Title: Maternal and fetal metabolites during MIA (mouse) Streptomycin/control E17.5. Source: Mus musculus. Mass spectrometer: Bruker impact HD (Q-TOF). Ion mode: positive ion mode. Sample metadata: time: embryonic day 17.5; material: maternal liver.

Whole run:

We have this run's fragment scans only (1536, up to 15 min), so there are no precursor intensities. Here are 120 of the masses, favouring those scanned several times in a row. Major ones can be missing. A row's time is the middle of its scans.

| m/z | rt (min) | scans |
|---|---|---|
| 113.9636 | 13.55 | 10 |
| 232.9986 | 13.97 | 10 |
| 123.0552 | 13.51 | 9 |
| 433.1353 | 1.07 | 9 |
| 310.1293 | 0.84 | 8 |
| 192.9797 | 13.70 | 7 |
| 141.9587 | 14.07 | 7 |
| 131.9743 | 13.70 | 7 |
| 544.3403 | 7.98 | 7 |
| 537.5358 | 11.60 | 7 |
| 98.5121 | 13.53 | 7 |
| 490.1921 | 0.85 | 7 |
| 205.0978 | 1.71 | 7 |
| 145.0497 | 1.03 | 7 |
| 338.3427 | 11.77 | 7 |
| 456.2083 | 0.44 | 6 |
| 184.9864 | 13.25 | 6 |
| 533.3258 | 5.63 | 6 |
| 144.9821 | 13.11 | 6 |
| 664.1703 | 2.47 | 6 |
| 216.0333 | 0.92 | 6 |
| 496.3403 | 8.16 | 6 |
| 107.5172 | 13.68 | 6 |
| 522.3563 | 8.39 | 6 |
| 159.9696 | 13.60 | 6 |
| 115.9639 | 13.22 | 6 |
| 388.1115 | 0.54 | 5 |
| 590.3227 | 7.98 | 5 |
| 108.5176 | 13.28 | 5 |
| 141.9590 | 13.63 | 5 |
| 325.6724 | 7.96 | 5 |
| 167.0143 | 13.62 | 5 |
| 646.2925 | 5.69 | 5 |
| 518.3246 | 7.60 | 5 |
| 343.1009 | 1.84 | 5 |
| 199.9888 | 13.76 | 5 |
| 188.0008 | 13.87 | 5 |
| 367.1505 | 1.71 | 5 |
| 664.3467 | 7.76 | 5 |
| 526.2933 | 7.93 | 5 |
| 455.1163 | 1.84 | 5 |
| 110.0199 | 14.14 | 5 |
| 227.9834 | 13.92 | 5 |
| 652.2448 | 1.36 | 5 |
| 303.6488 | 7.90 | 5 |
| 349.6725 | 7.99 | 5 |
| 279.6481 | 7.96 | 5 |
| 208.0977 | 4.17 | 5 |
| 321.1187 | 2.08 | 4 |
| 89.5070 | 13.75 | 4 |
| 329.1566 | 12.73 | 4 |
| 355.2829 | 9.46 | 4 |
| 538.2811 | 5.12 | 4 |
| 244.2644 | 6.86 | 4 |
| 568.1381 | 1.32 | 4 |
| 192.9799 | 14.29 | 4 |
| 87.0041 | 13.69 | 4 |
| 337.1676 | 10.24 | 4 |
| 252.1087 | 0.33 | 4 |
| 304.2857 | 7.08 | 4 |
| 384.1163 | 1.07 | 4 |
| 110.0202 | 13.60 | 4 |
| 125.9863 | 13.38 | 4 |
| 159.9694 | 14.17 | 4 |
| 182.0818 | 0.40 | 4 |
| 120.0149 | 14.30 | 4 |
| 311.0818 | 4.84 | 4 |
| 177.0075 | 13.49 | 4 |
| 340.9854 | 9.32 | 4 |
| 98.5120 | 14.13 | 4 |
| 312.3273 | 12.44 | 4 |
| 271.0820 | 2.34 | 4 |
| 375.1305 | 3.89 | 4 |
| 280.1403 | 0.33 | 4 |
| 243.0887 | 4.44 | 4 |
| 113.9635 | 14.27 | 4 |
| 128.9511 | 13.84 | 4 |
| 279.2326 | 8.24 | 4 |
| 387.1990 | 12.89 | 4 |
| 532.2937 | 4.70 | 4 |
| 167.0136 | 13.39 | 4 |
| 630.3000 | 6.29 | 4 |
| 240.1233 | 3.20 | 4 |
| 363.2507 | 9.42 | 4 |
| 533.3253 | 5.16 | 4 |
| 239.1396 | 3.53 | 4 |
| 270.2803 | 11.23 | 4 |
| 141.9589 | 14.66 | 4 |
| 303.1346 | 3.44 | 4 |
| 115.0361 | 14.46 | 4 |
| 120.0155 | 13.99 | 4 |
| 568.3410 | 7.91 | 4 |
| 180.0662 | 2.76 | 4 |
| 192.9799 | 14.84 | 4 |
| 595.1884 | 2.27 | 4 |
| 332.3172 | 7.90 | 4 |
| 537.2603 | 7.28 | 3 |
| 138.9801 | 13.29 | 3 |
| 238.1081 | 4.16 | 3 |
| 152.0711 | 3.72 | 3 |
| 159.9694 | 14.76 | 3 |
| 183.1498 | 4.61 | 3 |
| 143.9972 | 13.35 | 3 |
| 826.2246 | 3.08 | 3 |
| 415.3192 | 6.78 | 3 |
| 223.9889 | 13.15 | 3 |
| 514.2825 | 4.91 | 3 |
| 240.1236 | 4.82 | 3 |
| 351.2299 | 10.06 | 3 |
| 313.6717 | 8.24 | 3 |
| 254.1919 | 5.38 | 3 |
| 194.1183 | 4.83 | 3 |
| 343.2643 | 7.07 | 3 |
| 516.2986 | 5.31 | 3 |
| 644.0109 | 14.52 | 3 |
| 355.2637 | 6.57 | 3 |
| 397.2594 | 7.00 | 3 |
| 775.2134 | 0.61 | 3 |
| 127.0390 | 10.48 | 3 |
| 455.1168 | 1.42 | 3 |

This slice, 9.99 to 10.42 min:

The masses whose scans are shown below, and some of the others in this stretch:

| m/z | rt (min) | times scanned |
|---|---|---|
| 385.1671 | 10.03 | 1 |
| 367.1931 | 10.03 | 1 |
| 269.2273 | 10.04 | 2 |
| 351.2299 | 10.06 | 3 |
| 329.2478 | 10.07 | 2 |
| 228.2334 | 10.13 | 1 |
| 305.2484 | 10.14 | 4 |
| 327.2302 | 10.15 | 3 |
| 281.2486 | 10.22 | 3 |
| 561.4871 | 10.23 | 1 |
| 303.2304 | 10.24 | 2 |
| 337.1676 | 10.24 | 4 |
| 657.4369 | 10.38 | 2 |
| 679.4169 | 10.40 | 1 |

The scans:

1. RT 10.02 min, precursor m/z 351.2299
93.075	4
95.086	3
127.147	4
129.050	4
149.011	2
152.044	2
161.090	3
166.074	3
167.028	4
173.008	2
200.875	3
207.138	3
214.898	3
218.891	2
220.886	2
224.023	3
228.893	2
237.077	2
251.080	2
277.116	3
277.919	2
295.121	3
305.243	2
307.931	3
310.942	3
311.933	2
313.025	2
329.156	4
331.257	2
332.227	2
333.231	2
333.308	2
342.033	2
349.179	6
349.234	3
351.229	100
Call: Ion formula C22H32NaO2+; adduct and structure open. This ion alone may not settle the call.

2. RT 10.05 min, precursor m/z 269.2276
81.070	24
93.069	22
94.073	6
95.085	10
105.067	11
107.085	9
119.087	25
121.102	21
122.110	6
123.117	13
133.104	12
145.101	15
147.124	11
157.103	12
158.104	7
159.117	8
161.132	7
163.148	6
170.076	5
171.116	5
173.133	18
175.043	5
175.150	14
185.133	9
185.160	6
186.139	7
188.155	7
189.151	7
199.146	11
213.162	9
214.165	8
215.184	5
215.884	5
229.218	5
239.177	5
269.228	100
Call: Best ion formula, uncertain: C20H29+. Confidence 0.86.
Peak assignments:
- m/z 81.070 C6H9+ loss of C14H20
- m/z 93.069 C7H9+ loss of C13H20
- m/z 95.085 C7H11+ loss of C13H18
- m/z 107.085 C8H11+ loss of C12H18
- m/z 119.087 C9H11+ loss of C11H18
- m/z 121.102 C9H13+ loss of C11H16
- m/z 123.117 C9H15+ loss of C11H14
- m/z 145.101 C11H13+ loss of C9H16
- m/z 157.103 C12H13+ loss of C8H16
- m/z 159.117 C12H15+ loss of C8H14
- m/z 161.132 C12H17+ loss of C8H12
- m/z 163.148 C12H19+ loss of C8H10
- m/z 171.116 C13H15+ loss of C7H14
- m/z 173.133 C13H17+ loss of C7H12
- m/z 185.133 C14H17+ loss of C6H12
- m/z 269.228 C20H29+ (precursor)

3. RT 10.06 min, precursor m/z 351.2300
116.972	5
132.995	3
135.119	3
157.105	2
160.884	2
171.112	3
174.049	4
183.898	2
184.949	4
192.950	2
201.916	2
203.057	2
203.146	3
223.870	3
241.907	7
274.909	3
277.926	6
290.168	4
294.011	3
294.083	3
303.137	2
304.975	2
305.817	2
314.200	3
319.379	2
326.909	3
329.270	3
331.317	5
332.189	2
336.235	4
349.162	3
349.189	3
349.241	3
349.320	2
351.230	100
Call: Ion formula C22H32NaO2+; adduct and structure open. This ion alone may not settle the call.

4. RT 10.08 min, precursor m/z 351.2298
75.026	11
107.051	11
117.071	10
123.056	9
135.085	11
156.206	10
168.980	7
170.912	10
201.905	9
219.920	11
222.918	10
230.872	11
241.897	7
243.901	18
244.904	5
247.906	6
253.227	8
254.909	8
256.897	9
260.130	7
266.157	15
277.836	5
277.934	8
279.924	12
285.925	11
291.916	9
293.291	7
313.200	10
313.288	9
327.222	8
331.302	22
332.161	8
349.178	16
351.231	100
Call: Best ion formula, uncertain: C22H32NaO2+. This ion alone may not settle the call. Some main peaks are unassigned, so the spectrum may be mixed.

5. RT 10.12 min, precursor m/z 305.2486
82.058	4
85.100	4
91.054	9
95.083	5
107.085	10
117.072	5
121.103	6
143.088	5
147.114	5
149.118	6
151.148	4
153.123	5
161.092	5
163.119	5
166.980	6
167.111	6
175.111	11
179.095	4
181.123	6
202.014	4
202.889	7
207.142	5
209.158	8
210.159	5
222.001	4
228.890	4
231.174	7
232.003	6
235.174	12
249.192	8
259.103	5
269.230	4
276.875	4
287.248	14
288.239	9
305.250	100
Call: Best ion formula, uncertain: C20H33O2+.

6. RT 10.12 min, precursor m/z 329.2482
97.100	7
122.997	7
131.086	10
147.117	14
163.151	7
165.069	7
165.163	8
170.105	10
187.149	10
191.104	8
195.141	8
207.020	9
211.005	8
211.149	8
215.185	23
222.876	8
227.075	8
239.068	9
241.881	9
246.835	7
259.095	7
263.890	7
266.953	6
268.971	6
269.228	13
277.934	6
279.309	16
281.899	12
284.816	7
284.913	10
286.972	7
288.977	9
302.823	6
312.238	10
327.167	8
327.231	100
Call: Best ion formula, uncertain: C22H33O2+.

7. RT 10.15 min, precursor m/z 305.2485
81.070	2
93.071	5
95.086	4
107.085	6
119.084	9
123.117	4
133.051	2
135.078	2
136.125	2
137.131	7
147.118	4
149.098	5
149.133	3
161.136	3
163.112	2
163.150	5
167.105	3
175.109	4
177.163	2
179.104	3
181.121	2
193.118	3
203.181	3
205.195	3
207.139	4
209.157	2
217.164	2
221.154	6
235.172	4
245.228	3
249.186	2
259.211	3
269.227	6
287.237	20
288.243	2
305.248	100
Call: Tentatively the lipid FA 20:4 (C20H32O2, [M+H]+). Confidence 0.53.
Peak assignments:
- m/z 81.070 C6H9+
- m/z 93.071 C7H9+
- m/z 95.086 C7H11+
- m/z 107.085 C8H11+ loss of C12H22O2
- m/z 119.084 C9H11+ loss of C11H22O2
- m/z 123.117 C9H15+ loss of C11H18O2
- m/z 147.118 C11H15+ loss of C9H18O2
- m/z 149.133 C11H17+ loss of C9H16O2
- m/z 163.112 C11H15O+ loss of C9H18O
- m/z 163.150 C12H19+ loss of C8H14O2
- m/z 177.163 C13H21+ loss of C7H12O2
- m/z 203.181 C15H23+ loss of C5H10O2
- m/z 205.195 C15H25+ loss of C5H8O2
- m/z 207.139 C13H19O2+ loss of C7H14
- m/z 221.154 C14H21O2+ loss of C6H12
- m/z 245.228 C18H29+ loss of C2H4O2
- m/z 249.186 C16H25O2+ loss of C4H8
- m/z 269.227 C20H29+ loss of 2 H2O
- m/z 287.237 C20H31O+ loss of H2O
- m/z 305.248 C20H33O2+ (precursor)

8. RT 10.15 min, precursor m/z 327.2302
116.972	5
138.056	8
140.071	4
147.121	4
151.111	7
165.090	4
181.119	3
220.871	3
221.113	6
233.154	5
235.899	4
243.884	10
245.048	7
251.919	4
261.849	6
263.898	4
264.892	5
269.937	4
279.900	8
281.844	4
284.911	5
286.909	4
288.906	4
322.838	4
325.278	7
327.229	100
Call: Elutes with scan 7, and the two masses fit one molecule, C20H32O2, as [M+H]+ there and [M+Na]+ here. The ion is then C20H32NaO2+.

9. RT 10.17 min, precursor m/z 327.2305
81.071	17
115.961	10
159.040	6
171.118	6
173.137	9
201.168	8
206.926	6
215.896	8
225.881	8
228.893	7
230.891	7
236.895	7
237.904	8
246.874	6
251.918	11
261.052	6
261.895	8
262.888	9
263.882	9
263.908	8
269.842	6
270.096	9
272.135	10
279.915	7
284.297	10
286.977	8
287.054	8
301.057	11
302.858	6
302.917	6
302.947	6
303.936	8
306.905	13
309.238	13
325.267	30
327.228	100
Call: Comes out with scan 7, and together they fit one molecule, C20H32O2, as [M+H]+ there and [M+Na]+ here. The ion is then C20H32NaO2+.

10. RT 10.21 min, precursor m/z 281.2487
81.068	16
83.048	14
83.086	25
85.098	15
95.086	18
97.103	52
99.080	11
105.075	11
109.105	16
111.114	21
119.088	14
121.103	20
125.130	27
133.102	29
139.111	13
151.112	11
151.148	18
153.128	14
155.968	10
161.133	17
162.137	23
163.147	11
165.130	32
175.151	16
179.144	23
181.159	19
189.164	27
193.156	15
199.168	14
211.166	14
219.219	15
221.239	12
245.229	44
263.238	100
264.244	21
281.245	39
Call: Ion formula C18H33O2+; adduct and structure open.

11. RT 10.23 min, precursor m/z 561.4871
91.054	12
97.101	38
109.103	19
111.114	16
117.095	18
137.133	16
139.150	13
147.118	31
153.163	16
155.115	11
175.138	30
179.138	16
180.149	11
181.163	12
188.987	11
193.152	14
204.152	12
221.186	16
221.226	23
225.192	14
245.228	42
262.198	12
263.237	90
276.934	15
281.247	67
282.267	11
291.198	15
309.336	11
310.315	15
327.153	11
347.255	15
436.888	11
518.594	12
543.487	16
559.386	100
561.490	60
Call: Best ion formula, uncertain: C36H65O4+.

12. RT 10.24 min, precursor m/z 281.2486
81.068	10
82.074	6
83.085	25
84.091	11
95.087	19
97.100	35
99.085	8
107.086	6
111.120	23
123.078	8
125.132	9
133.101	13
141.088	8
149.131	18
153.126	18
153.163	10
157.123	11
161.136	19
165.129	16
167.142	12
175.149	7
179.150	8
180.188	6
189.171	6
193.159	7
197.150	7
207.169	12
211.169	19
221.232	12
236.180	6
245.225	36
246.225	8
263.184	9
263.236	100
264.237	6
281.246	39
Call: Ion formula C18H33O2+; adduct and structure open. Confidence 1.00.
Peak assignments:
- m/z 83.085 C6H11+ loss of C12H22O2
- m/z 95.087 C7H11+ loss of C11H22O2
- m/z 97.100 C7H13+ loss of C11H20O2
- m/z 107.086 C8H11+ loss of C10H22O2
- m/z 125.132 C9H17+ loss of C9H16O2
- m/z 133.101 C10H13+
- m/z 157.123 C9H17O2+ loss of C9H16
- m/z 165.129 C11H17O+ loss of C7H16O
- m/z 167.142 C11H19O+ loss of C7H14O
- m/z 193.159 C13H21O+ loss of C5H12O
- m/z 211.169 C13H23O2+ loss of C5H10
- m/z 263.236 C18H31O+ loss of H2O
- m/z 281.246 C18H33O2+ (precursor)

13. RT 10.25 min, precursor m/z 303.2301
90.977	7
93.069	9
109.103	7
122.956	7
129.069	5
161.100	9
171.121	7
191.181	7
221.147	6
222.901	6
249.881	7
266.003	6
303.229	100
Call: Ion formula C18H32NaO2+; adduct and structure open. This ion alone may not settle the call.

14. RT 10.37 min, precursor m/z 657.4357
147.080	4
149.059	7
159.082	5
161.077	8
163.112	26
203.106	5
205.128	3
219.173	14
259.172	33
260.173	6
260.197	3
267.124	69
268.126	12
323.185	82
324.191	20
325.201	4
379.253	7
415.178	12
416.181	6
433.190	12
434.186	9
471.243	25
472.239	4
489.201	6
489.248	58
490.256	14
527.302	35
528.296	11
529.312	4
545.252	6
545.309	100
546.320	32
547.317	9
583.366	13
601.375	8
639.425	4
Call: [M+H]+ of C39H60O8; a weak lead is CC(C)(C)c1cc(CCC(=O)OCC(CO)(CO)COC(=O)CCc2cc(C(C)(C)C)c(O)c(C(C)(C)C)c2)cc(C(C)(C)C)c1O or something close to it. Confidence 0.52. Likely class: Benzene and substituted derivatives.
Peak assignments:
- m/z 149.059 C9H9O2+
- m/z 159.082 C11H11O+
- m/z 163.112 C11H15O+
- m/z 203.106 C13H15O2+
- m/z 259.172 C17H23O2+
- m/z 267.124 C14H19O5+
- m/z 323.185 C18H27O5+
- m/z 325.201 C18H29O5+
- m/z 415.178 C23H27O7+
- m/z 433.190 C23H29O8+
- m/z 489.248 C27H37O8+ loss of C12H24
- m/z 527.302 C31H43O7+ loss of C8H18O
- m/z 545.309 C31H45O8+ loss of C8H16
- m/z 583.366 C35H51O7+ loss of C4H10O
- m/z 601.375 C35H53O8+ loss of C4H8
Chance of each structure for C39H60O8 [M+H]+:
- CC(C)(C)c1cc(CCC(=O)OCC(CO)(CO)COC(=O)CCc2cc(C(C)(C)C)c(O)c(C(C)(C)C)c2)cc(C(C)(C)C)c1O 35%
- CC(C)(C)c1cc(CCC(=O)OCC(C)(COC(=O)CCc2cc(C(C)(C)C)c(O)c(C(C)(C)C)c2)C(O)O)cc(C(C)(C)C)c1O 4%
- something else 61%

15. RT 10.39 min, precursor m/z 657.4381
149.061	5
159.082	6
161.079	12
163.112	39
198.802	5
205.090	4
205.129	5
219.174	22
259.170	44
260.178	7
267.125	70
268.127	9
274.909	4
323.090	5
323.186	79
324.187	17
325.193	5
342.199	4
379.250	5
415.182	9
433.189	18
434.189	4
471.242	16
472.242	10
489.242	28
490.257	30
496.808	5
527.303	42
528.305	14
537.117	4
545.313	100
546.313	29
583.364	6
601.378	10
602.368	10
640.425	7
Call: [M+H]+ of C39H60O8; a weak lead is CC(C)(C)c1cc(CCC(=O)OCC(CO)(CO)COC(=O)CCc2cc(C(C)(C)C)c(O)c(C(C)(C)C)c2)cc(C(C)(C)C)c1O or something close to it. Confidence 0.52. Likely class: Benzene and substituted derivatives.
Peak assignments:
- m/z 163.112 C11H15O+
- m/z 219.174 C15H23O+
- m/z 259.170 C17H23O2+
- m/z 267.125 C14H19O5+
- m/z 323.090 C19H15O5+
- m/z 323.186 C18H27O5+
- m/z 379.250 C22H35O5+
- m/z 433.189 C23H29O8+
- m/z 471.242 C27H35O7+ loss of C12H26O
- m/z 527.303 C31H43O7+ loss of C8H18O
- m/z 545.313 C31H45O8+ loss of C8H16
- m/z 583.364 C35H51O7+ loss of C4H10O
- m/z 601.378 C35H53O8+ loss of C4H8
Chance of each structure for C39H60O8 [M+H]+:
- CC(C)(C)c1cc(CCC(=O)OCC(CO)(CO)COC(=O)CCc2cc(C(C)(C)C)c(O)c(C(C)(C)C)c2)cc(C(C)(C)C)c1O 35%
- CC(C)(C)c1cc(CCC(=O)OCC(C)(COC(=O)CCc2cc(C(C)(C)C)c(O)c(C(C)(C)C)c2)C(O)O)cc(C(C)(C)C)c1O 4%
- something else 61%

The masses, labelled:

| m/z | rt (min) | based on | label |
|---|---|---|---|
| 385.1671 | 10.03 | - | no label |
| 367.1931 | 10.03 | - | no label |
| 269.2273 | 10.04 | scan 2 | tentatively C20H29+ |
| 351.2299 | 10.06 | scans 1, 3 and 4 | probably C22H32NaO2+ |
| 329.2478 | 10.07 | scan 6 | tentatively C22H33O2+ |
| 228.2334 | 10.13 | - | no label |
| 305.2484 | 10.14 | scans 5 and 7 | tentatively FA 20:4, C20H32O2 [M+H]+ |
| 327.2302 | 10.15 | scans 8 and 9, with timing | probably [M+Na]+ of the molecule that gives 305.2484 (tentatively FA 20:4) |
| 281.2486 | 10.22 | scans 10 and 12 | probably C18H33O2+ |
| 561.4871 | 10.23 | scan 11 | tentatively C36H65O4+ |
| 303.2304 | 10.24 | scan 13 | probably C18H32NaO2+ |
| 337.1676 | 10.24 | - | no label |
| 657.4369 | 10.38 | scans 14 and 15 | tentatively CC(C)(C)c1cc(CCC(=O)OCC(CO)(CO)COC(=O)CCc2cc(C(C)(C)C)c(O)c(C(C)(C)C)c2)cc(C(C)(C)C)c1O or an isomer, C39H60O8 [M+H]+, usually a lab contaminant |
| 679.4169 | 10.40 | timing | probably [M+Na]+ of the molecule that gives 657.4369 (C39H60O8), usually a lab contaminant |

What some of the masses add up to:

- At 10.14 min, 2 masses probably come from one molecule, tentatively FA 20:4 (C20H32O2): 305.2484 [M+H]+ and 327.2302 [M+Na]+.
- At 10.38 min, 2 masses probably come from one molecule, tentatively CC(C)(C)c1cc(CCC(=O)OCC(CO)(CO)COC(=O)CCc2cc(C(C)(C)C)c(O)c(C(C)(C)C)c2)cc(C(C)(C)C)c1O or an isomer (C39H60O8), usually a lab contaminant: 657.4369 [M+H]+ and 679.4169 [M+Na]+.